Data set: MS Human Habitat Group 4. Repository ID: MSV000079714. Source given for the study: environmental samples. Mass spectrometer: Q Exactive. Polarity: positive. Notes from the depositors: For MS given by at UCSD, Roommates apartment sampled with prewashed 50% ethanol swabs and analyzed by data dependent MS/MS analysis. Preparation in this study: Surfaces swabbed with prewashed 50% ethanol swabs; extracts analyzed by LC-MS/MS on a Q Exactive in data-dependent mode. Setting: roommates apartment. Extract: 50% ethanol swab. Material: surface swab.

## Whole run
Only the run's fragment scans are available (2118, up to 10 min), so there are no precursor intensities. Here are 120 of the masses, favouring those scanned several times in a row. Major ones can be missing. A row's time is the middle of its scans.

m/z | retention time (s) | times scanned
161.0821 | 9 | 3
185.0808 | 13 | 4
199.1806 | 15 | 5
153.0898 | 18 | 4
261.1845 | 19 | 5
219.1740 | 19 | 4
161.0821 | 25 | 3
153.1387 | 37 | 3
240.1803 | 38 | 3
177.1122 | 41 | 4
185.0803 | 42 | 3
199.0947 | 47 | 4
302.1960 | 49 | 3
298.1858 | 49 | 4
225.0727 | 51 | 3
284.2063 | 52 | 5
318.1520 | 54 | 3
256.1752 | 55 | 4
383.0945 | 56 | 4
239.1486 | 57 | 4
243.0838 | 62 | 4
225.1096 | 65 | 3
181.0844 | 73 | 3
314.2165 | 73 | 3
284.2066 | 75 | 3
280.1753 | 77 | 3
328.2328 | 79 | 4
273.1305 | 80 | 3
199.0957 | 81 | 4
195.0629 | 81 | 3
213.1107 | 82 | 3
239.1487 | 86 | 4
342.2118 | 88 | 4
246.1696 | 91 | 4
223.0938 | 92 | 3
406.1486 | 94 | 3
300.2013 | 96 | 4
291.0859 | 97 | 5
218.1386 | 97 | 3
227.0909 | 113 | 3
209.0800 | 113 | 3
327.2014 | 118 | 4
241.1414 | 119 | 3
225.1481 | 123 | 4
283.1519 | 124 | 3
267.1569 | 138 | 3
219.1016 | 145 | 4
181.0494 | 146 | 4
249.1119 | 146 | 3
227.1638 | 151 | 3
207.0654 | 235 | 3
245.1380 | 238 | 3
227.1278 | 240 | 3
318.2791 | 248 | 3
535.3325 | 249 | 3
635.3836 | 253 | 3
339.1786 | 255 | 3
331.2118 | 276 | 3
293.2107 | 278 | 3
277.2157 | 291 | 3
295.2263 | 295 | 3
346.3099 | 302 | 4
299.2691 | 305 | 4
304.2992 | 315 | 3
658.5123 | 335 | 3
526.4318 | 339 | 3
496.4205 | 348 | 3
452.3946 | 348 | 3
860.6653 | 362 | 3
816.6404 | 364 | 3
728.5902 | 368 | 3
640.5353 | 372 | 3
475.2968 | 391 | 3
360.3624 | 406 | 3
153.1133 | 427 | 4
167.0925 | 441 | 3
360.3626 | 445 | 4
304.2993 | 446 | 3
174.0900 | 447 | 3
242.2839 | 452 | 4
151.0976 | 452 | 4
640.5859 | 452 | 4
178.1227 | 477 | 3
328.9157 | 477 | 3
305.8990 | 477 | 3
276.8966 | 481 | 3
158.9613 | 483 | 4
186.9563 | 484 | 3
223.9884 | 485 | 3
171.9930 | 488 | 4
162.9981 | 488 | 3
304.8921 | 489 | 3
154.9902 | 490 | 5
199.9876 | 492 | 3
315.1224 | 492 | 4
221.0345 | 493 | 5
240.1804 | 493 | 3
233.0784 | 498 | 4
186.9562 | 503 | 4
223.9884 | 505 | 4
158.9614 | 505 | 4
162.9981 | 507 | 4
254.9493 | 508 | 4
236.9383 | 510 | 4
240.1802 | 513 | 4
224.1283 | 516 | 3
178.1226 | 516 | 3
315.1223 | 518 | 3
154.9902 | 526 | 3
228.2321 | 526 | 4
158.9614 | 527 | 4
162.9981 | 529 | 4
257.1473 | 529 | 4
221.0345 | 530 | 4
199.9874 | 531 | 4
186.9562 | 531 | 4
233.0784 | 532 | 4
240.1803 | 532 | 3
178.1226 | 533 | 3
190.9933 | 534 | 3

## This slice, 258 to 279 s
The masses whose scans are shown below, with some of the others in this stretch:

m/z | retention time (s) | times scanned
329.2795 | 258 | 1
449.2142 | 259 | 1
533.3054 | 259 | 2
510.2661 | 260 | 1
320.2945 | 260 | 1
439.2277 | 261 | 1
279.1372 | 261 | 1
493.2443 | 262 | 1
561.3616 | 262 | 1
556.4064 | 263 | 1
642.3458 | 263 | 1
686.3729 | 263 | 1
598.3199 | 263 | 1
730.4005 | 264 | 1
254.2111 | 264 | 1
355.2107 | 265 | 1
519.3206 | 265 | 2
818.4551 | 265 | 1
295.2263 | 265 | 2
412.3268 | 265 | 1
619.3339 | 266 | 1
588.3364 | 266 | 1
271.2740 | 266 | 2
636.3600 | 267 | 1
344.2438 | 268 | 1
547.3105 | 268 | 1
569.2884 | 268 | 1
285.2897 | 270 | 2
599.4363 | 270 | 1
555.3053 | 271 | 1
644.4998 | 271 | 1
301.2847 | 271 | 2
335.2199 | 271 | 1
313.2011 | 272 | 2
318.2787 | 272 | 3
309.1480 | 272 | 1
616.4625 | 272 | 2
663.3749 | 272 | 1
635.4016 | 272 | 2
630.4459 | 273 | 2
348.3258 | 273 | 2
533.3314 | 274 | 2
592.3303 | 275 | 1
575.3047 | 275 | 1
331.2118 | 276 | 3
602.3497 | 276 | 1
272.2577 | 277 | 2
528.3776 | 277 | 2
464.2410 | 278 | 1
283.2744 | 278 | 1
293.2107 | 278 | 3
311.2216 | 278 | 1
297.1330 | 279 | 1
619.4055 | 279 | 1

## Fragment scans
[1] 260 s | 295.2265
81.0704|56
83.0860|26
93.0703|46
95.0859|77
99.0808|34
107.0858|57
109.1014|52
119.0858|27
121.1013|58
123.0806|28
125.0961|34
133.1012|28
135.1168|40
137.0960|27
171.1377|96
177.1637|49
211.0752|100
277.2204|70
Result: Ion C18H31O3+, likely [M+H]+ of C18H30O3; structure open. Confidence 0.95.
Peak formulas, by exact mass: m/z 177.1637 C13H21+ | m/z 171.1377 C10H19O2+ | m/z 137.0960 C9H13O+ | m/z 135.1168 C10H15+ | m/z 125.0961 C8H13O+ | m/z 123.0806 C8H11O+ | m/z 121.1013 C9H13+ | m/z 119.0858 C9H11+ | m/z 109.1014 C8H13+ | m/z 107.0858 C8H11+ | m/z 99.0808 C6H11O+ | m/z 95.0859 C7H11+ | m/z 93.0703 C7H9+ | m/z 83.0860 C6H11+ | m/z 81.0704 C6H9+

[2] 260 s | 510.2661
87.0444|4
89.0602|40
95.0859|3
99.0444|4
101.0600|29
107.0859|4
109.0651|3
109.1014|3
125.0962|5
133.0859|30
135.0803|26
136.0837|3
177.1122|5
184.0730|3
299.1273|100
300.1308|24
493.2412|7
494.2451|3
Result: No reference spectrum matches. No confident formula. Fragments with one fitting formula: 125.0962 C8H13O+, 101.0600 C5H9O2+, 89.0602 C4H9O2+. Possible markers: 89.0602 (polyethylene glycol unit).

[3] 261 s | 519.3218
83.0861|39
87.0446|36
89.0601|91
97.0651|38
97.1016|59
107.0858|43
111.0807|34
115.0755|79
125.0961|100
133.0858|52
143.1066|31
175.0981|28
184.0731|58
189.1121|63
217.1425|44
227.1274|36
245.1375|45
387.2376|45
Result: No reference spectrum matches. No confident formula. Fragments with one fitting formula: 115.0755 C6H11O2+, 111.0807 C7H11O+, 107.0858 C8H11+, 97.1016 C7H13+, 97.0651 C6H9O+, 89.0601 C4H9O2+, 87.0446 C4H7O2+, 83.0861 C6H11+. Possible markers: 89.0601 (polyethylene glycol unit).

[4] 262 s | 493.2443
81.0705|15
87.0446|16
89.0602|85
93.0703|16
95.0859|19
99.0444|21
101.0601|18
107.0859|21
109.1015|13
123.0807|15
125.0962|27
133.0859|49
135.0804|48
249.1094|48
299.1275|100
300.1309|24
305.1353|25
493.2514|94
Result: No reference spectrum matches. No confident formula. Fragments with one fitting formula: 125.0962 C8H13O+, 123.0807 C8H11O+, 109.1015 C8H13+, 107.0859 C8H11+, 101.0601 C5H9O2+, 99.0444 C5H7O2+, 95.0859 C7H11+, 93.0703 C7H9+, 89.0602 C4H9O2+, 87.0446 C4H7O2+, 81.0705 C6H9+. Possible markers: 89.0602 (polyethylene glycol unit).

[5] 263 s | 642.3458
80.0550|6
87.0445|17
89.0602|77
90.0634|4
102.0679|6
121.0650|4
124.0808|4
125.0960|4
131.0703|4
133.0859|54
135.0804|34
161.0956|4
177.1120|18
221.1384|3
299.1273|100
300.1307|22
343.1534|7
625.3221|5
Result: Best ion formula, uncertain: C32H52NO12+. Confidence 0.56.
Peak formulas, by exact mass: m/z 625.3221 C32H49O12+ | m/z 343.1534 C20H23O5+ | m/z 299.1273 C18H19O4+ | m/z 177.1120 C8H17O4+ | m/z 135.0804 C9H11O+ | m/z 89.0602 C4H9O2+ | m/z 87.0445 C4H7O2+
Ranked candidates for C32H48O12 [M+NH4]+: CC(C)(c1ccc(O)cc1)c1ccc(OC(=O)OCCOCCOCCOCCOCCOCCOCCOCCO)cc1 (in silico): 0.10 | not listed: 0.90

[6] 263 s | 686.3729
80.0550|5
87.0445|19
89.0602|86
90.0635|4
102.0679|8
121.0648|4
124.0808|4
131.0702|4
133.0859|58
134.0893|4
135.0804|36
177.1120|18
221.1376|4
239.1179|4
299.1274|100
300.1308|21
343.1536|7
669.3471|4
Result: Best ion formula, uncertain: C34H56NO13+. Confidence 0.51.
Peak formulas, by exact mass: m/z 343.1536 C20H23O5+ | m/z 299.1274 C18H19O4+ | m/z 221.1376 C10H21O5+ | m/z 177.1120 C8H17O4+ | m/z 135.0804 C9H11O+ | m/z 121.0648 C8H9O+ | m/z 89.0602 C4H9O2+ | m/z 87.0445 C4H7O2+

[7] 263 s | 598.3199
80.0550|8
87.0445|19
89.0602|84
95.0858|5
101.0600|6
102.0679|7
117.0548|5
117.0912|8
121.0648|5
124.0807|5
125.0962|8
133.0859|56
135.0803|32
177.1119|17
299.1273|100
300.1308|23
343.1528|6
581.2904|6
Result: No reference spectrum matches. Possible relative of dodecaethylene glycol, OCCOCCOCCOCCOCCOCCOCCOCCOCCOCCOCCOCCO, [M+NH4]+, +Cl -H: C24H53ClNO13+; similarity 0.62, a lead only. Candidate ion formulas, none certain: C30H48NO11+ 0.31. Fragments with one fitting formula: 125.0962 C8H13O+, 121.0648 C8H9O+, 117.0912 C6H13O2+, 117.0548 C5H9O3+, 101.0600 C5H9O2+, 95.0858 C7H11+, 89.0602 C4H9O2+, 87.0445 C4H7O2+. Possible markers: 89.0602 (polyethylene glycol unit).

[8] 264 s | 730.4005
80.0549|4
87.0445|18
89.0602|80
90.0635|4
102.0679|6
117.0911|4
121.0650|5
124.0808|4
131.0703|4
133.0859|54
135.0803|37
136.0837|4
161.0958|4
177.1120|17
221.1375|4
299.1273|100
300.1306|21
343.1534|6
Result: Best ion formula, uncertain: C36H60NO14+. Confidence 0.51.
Peak formulas, by exact mass: m/z 343.1534 C20H23O5+ | m/z 299.1273 C18H19O4+ | m/z 177.1120 C8H17O4+ | m/z 161.0958 C11H13O+ | m/z 135.0803 C9H11O+ | m/z 131.0703 C6H11O3+ | m/z 121.0650 C8H9O+ | m/z 89.0602 C4H9O2+ | m/z 87.0445 C4H7O2+
Ranked candidates for C36H56O14 [M+NH4]+: CC(C)(c1ccc(O)cc1)c1ccc(OC(=O)OCCOCCOCCOCCOCCOCCOCCOCCOCCOCCO)cc1 (in silico): 0.10 | not listed: 0.90

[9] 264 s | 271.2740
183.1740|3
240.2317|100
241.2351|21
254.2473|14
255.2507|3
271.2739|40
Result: Tentatively N-[3-(methylamino)propyl]dodecanamide, CCCCCCCCCCCC(=O)NCCCNC or a related isomer (C16H34N2O, [M+H]+). Confidence 0.65.
Peak formulas, by exact mass: m/z 271.2739 C16H35N2O+ precursor | m/z 254.2473 C16H32NO+ | m/z 240.2317 C15H30NO+

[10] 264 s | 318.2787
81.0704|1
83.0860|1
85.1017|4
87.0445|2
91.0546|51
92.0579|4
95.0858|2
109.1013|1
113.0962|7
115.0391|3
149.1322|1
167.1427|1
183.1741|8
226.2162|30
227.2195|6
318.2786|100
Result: Ion C21H36NO+, likely [M]+ of C21H36NO; structure open. Confidence 0.84.
Peak formulas, by exact mass: m/z 318.2786 C21H36NO+ precursor | m/z 226.2162 C14H28NO+ | m/z 183.1741 C12H23O+ | m/z 113.0962 C7H13O+ | m/z 91.0546 C7H7+ | m/z 85.1017 C6H13+
Ranked candidates for C21H36NO [M]+: CC(=O)CCCCCCCCCC[N+](C)(C)Cc1ccccc1 (in silico): 0.10 | not listed: 0.90

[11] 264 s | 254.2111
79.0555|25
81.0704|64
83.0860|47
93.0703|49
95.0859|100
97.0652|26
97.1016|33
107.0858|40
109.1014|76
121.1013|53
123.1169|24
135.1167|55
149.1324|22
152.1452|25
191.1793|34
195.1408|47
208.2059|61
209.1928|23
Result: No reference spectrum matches. Candidate ion formulas, none certain: C15H28NO2+ 0.89. The first would be C15H27NO2 as [M+H]+. If C15H28NO2+: fragment formulas: 208.2059 C14H26N+, 191.1793 C14H23+, 149.1324 C11H17+, 135.1167 C10H15+, 123.1169 C9H15+, 121.1013 C9H13+, 109.1014 C8H13+, 107.0858 C8H11+, 97.1016 C7H13+, 97.0652 C6H9O+, 95.0859 C7H11+, 93.0703 C7H9+, 83.0860 C6H11+, 81.0704 C6H9+. Neutral losses: CH2O2 to 208.2059.

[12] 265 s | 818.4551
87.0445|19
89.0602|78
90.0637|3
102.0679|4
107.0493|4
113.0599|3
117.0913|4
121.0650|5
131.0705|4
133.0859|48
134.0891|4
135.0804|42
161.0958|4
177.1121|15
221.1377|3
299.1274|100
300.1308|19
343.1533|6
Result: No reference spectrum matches. No confident formula. Fragments with one fitting formula: 89.0602 C4H9O2+, 87.0445 C4H7O2+. Possible markers: 89.0602 (polyethylene glycol unit).

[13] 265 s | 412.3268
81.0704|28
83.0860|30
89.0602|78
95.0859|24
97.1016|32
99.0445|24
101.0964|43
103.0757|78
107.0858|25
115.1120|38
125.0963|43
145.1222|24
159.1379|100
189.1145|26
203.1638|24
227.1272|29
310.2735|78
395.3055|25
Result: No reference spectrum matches. No confident formula. Fragments with one fitting formula: 125.0963 C8H13O+, 115.1120 C7H15O+, 107.0858 C8H11+, 103.0757 C5H11O2+, 101.0964 C6H13O+, 99.0445 C5H7O2+, 97.1016 C7H13+, 95.0859 C7H11+, 89.0602 C4H9O2+, 83.0860 C6H11+, 81.0704 C6H9+. Possible markers: 89.0602 (polyethylene glycol unit).

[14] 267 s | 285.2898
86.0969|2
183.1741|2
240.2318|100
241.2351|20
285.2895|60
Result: [M+H]+ of C17H36N2O; probably N-[3-(Dimethylamino)propyl]dodecanamide, CCCCCCCCCCCC(=O)NCCCN(C)C or a near isomer. Confidence 0.74. Likely class: Fatty Acyls.
Peak formulas, by exact mass: m/z 285.2895 C17H37N2O+ precursor | m/z 240.2318 C15H30NO+

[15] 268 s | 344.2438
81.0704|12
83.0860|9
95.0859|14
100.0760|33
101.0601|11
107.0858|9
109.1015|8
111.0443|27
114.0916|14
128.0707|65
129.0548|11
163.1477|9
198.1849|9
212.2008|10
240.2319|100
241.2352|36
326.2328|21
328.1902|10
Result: Best ion formula, uncertain: C18H34NO5+. Confidence 0.76.
Peak formulas, by exact mass: m/z 326.2328 C18H32NO4+ | m/z 240.2319 C15H30NO+ | m/z 212.2008 C13H26NO+ | m/z 198.1849 C12H24NO+ | m/z 163.1477 C12H19+ | m/z 129.0548 C6H9O3+ | m/z 128.0707 C6H10NO2+ | m/z 114.0916 C6H12NO+ | m/z 111.0443 C6H7O2+ | m/z 109.1015 C8H13+ | m/z 107.0858 C8H11+ | m/z 101.0601 C5H9O2+ | m/z 100.0760 C5H10NO+ | m/z 95.0859 C7H11+ | m/z 83.0860 C6H11+ | m/z 81.0704 C6H9+

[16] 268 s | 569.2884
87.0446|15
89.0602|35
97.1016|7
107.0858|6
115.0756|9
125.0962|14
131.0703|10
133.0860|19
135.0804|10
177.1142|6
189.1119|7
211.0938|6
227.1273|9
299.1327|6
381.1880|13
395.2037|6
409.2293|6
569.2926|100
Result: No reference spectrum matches. No confident formula. Fragments with one fitting formula: 125.0962 C8H13O+, 115.0756 C6H11O2+, 107.0858 C8H11+, 97.1016 C7H13+, 89.0602 C4H9O2+, 87.0446 C4H7O2+. Possible markers: 89.0602 (polyethylene glycol unit).

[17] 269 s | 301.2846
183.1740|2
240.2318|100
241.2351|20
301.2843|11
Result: [M+H]+ of C17H36N2O2; probably lauramidopropyl dimethylamine oxide, CCCCCCCCCCCC(=O)NCCC[N+](C)(C)[O-] or a near isomer. Confidence 0.76. Likely class: Fatty Acyls.
Peak formulas, by exact mass: m/z 301.2843 C17H37N2O2+ precursor | m/z 240.2318 C15H30NO+

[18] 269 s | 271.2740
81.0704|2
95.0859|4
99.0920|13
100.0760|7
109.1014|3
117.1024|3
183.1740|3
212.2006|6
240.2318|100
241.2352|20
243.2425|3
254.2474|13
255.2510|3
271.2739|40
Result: Tentatively N-[3-(methylamino)propyl]dodecanamide, CCCCCCCCCCCC(=O)NCCCNC or a related isomer (C16H34N2O, [M+H]+). Confidence 0.63.
Peak formulas, by exact mass: m/z 271.2739 C16H35N2O+ precursor | m/z 254.2474 C16H32NO+ | m/z 240.2318 C15H30NO+ | m/z 212.2006 C13H26NO+ | m/z 100.0760 C5H10NO+ | m/z 99.0920 C5H11N2+

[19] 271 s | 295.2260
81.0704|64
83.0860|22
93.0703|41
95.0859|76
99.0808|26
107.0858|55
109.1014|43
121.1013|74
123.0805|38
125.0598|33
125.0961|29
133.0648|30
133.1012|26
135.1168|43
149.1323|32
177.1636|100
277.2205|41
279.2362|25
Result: Ion C18H31O3+, likely [M+H]+ of C18H30O3; structure open. Confidence 0.94.
Peak formulas, by exact mass: m/z 177.1636 C13H21+ | m/z 149.1323 C11H17+ | m/z 135.1168 C10H15+ | m/z 133.0648 C9H9O+ | m/z 125.0961 C8H13O+ | m/z 125.0598 C7H9O2+ | m/z 123.0805 C8H11O+ | m/z 121.1013 C9H13+ | m/z 109.1014 C8H13+ | m/z 107.0858 C8H11+ | m/z 99.0808 C6H11O+ | m/z 95.0859 C7H11+ | m/z 93.0703 C7H9+ | m/z 83.0860 C6H11+ | m/z 81.0704 C6H9+

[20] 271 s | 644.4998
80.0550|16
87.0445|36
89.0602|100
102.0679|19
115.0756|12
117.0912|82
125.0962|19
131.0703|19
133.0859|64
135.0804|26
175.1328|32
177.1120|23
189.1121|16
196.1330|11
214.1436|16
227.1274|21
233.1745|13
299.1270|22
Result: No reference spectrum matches. No confident formula. Fragments with one fitting formula: 125.0962 C8H13O+, 117.0912 C6H13O2+, 115.0756 C6H11O2+, 89.0602 C4H9O2+, 87.0445 C4H7O2+. Possible markers: 89.0602 (polyethylene glycol unit).

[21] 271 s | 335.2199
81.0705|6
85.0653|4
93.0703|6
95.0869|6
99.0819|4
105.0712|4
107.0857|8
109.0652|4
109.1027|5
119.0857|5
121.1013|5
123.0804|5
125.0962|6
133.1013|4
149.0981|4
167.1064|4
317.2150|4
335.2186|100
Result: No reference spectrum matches. No confident formula. Fragments with one fitting formula: 125.0962 C8H13O+, 121.1013 C9H13+, 119.0857 C9H11+, 109.0652 C7H9O+, 107.0857 C8H11+, 93.0703 C7H9+, 85.0653 C5H9O+, 81.0705 C6H9+.

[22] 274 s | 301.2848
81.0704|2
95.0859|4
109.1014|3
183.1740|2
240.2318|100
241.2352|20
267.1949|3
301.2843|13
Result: [M+H]+ of C17H36N2O2; probably lauramidopropyl dimethylamine oxide, CCCCCCCCCCCC(=O)NCCC[N+](C)(C)[O-] or a near isomer. Confidence 0.75. Likely class: Fatty Acyls.
Peak formulas, by exact mass: m/z 301.2843 C17H37N2O2+ precursor | m/z 240.2318 C15H30NO+

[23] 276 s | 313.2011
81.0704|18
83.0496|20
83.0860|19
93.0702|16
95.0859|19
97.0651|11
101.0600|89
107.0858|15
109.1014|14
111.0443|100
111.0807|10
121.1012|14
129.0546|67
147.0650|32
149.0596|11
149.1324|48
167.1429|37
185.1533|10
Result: Composition C17H29O5+; not identified further. Confidence 0.99.
Peak formulas, by exact mass: m/z 185.1533 C11H21O2+ | m/z 167.1429 C11H19O+ | m/z 149.1324 C11H17+ | m/z 149.0596 C9H9O2+ | m/z 147.0650 C6H11O4+ | m/z 129.0546 C6H9O3+ | m/z 121.1012 C9H13+ | m/z 111.0807 C7H11O+ | m/z 111.0443 C6H7O2+ | m/z 109.1014 C8H13+ | m/z 107.0858 C8H11+ | m/z 101.0600 C5H9O2+ | m/z 97.0651 C6H9O+ | m/z 95.0859 C7H11+ | m/z 93.0702 C7H9+ | m/z 83.0860 C6H11+ | m/z 83.0496 C5H7O+ | m/z 81.0704 C6H9+

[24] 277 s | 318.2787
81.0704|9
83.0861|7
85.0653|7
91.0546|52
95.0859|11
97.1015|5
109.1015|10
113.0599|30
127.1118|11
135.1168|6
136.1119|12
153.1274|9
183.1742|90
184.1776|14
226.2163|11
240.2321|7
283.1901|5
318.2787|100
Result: Ion C21H36NO+, likely [M]+ of C21H36NO; structure open. Confidence 0.76.
Peak formulas, by exact mass: m/z 318.2787 C21H36NO+ precursor | m/z 240.2321 C15H30NO+ | m/z 226.2163 C14H28NO+ | m/z 183.1742 C12H23O+ | m/z 153.1274 C10H17O+ | m/z 136.1119 C9H14N+ | m/z 135.1168 C10H15+ | m/z 127.1118 C8H15O+ | m/z 109.1015 C8H13+ | m/z 97.1015 C7H13+ | m/z 95.0859 C7H11+ | m/z 91.0546 C7H7+ | m/z 85.0653 C5H9O+ | m/z 83.0861 C6H11+ | m/z 81.0704 C6H9+
Ranked candidates for C21H36NO [M]+: CCCCCCCCC(=O)CCC[N+](C)(C)Cc1ccccc1 (in silico): 0.13 | not listed: 0.87

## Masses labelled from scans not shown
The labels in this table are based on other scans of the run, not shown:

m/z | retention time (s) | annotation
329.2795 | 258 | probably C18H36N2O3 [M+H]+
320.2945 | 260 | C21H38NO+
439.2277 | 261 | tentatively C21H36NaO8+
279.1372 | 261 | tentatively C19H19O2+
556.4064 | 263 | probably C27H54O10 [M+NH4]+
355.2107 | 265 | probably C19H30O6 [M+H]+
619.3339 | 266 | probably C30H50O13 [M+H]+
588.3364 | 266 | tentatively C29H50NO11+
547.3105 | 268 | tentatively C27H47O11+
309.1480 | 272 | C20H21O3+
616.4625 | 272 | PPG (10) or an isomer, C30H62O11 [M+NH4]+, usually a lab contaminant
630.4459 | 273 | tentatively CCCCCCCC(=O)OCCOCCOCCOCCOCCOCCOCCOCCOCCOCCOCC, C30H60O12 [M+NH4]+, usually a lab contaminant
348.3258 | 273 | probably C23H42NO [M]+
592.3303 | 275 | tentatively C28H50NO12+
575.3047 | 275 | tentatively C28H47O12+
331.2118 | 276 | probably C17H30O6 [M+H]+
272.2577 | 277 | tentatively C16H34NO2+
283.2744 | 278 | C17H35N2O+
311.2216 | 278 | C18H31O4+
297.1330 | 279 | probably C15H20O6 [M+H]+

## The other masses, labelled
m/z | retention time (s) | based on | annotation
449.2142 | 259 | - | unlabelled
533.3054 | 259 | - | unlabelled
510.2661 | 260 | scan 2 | unlabelled
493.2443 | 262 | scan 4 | unlabelled
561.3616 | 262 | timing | probably [M+Na]+ of the molecule that gives 556.4064 (C27H54O10)
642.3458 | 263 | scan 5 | tentatively C32H52NO12+
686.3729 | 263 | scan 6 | tentatively C34H56NO13+
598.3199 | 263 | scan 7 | unlabelled
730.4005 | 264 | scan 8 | tentatively C36H60NO14+
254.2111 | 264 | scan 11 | unlabelled
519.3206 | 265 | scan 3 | unlabelled
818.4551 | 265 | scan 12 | unlabelled
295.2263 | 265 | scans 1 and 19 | probably C18H30O3 [M+H]+
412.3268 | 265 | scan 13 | unlabelled
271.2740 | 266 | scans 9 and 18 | tentatively N-[3-(methylamino)propyl]dodecanamide or an isomer, C16H34N2O [M+H]+, usually a lab contaminant
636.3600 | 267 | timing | probably [M+NH4]+ of the molecule that gives 619.3339 (C30H50O13)
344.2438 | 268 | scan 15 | tentatively C18H34NO5+
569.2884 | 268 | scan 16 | unlabelled
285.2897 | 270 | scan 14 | likely N-[3-(Dimethylamino)propyl]dodecanamide or an isomer, C17H36N2O [M+H]+, usually a lab contaminant
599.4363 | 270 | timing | probably [M+H]+ of the molecule that gives 616.4625 (PPG (10) or an isomer), usually a lab contaminant
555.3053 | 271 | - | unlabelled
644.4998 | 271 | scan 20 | unlabelled
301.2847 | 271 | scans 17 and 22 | likely lauramidopropyl dimethylamine oxide or an isomer, C17H36N2O2 [M+H]+, usually a lab contaminant
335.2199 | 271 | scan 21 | unlabelled
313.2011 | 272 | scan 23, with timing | probably [M+H-H2O]+ of the molecule that gives 331.2118 (C17H30O6)
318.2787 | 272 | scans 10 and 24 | probably C21H36NO [M]+
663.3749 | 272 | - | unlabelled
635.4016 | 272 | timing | probably [M+Na]+ of the molecule that gives 630.4459 (C30H60O12), usually a lab contaminant
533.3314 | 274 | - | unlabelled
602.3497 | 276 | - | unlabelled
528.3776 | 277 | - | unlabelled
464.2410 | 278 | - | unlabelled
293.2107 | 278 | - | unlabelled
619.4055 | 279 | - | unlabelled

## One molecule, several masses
- At 263 s, 2 masses probably come from one molecule, C27H54O10: 556.4064 [M+NH4]+ and 561.3616 [M+Na]+.
- At 266 s, 2 masses probably come from one molecule, C30H50O13: 619.3339 [M+H]+ and 636.3600 [M+NH4]+.
- At 272 s, 2 masses probably come from one molecule, PPG (10) or an isomer (C30H62O11), usually a lab contaminant: 616.4625 [M+NH4]+ and 599.4363 [M+H]+.
- At 273 s, 2 masses probably come from one molecule, tentatively CCCCCCCC(=O)OCCOCCOCCOCCOCCOCCOCCOCCOCCOCCOCC (C30H60O12), usually a lab contaminant: 630.4459 [M+NH4]+ and 635.4016 [M+Na]+.
- At 276 s, 2 masses probably come from one molecule, C17H30O6: 331.2118 [M+H]+ and 313.2011 [M+H-H2O]+.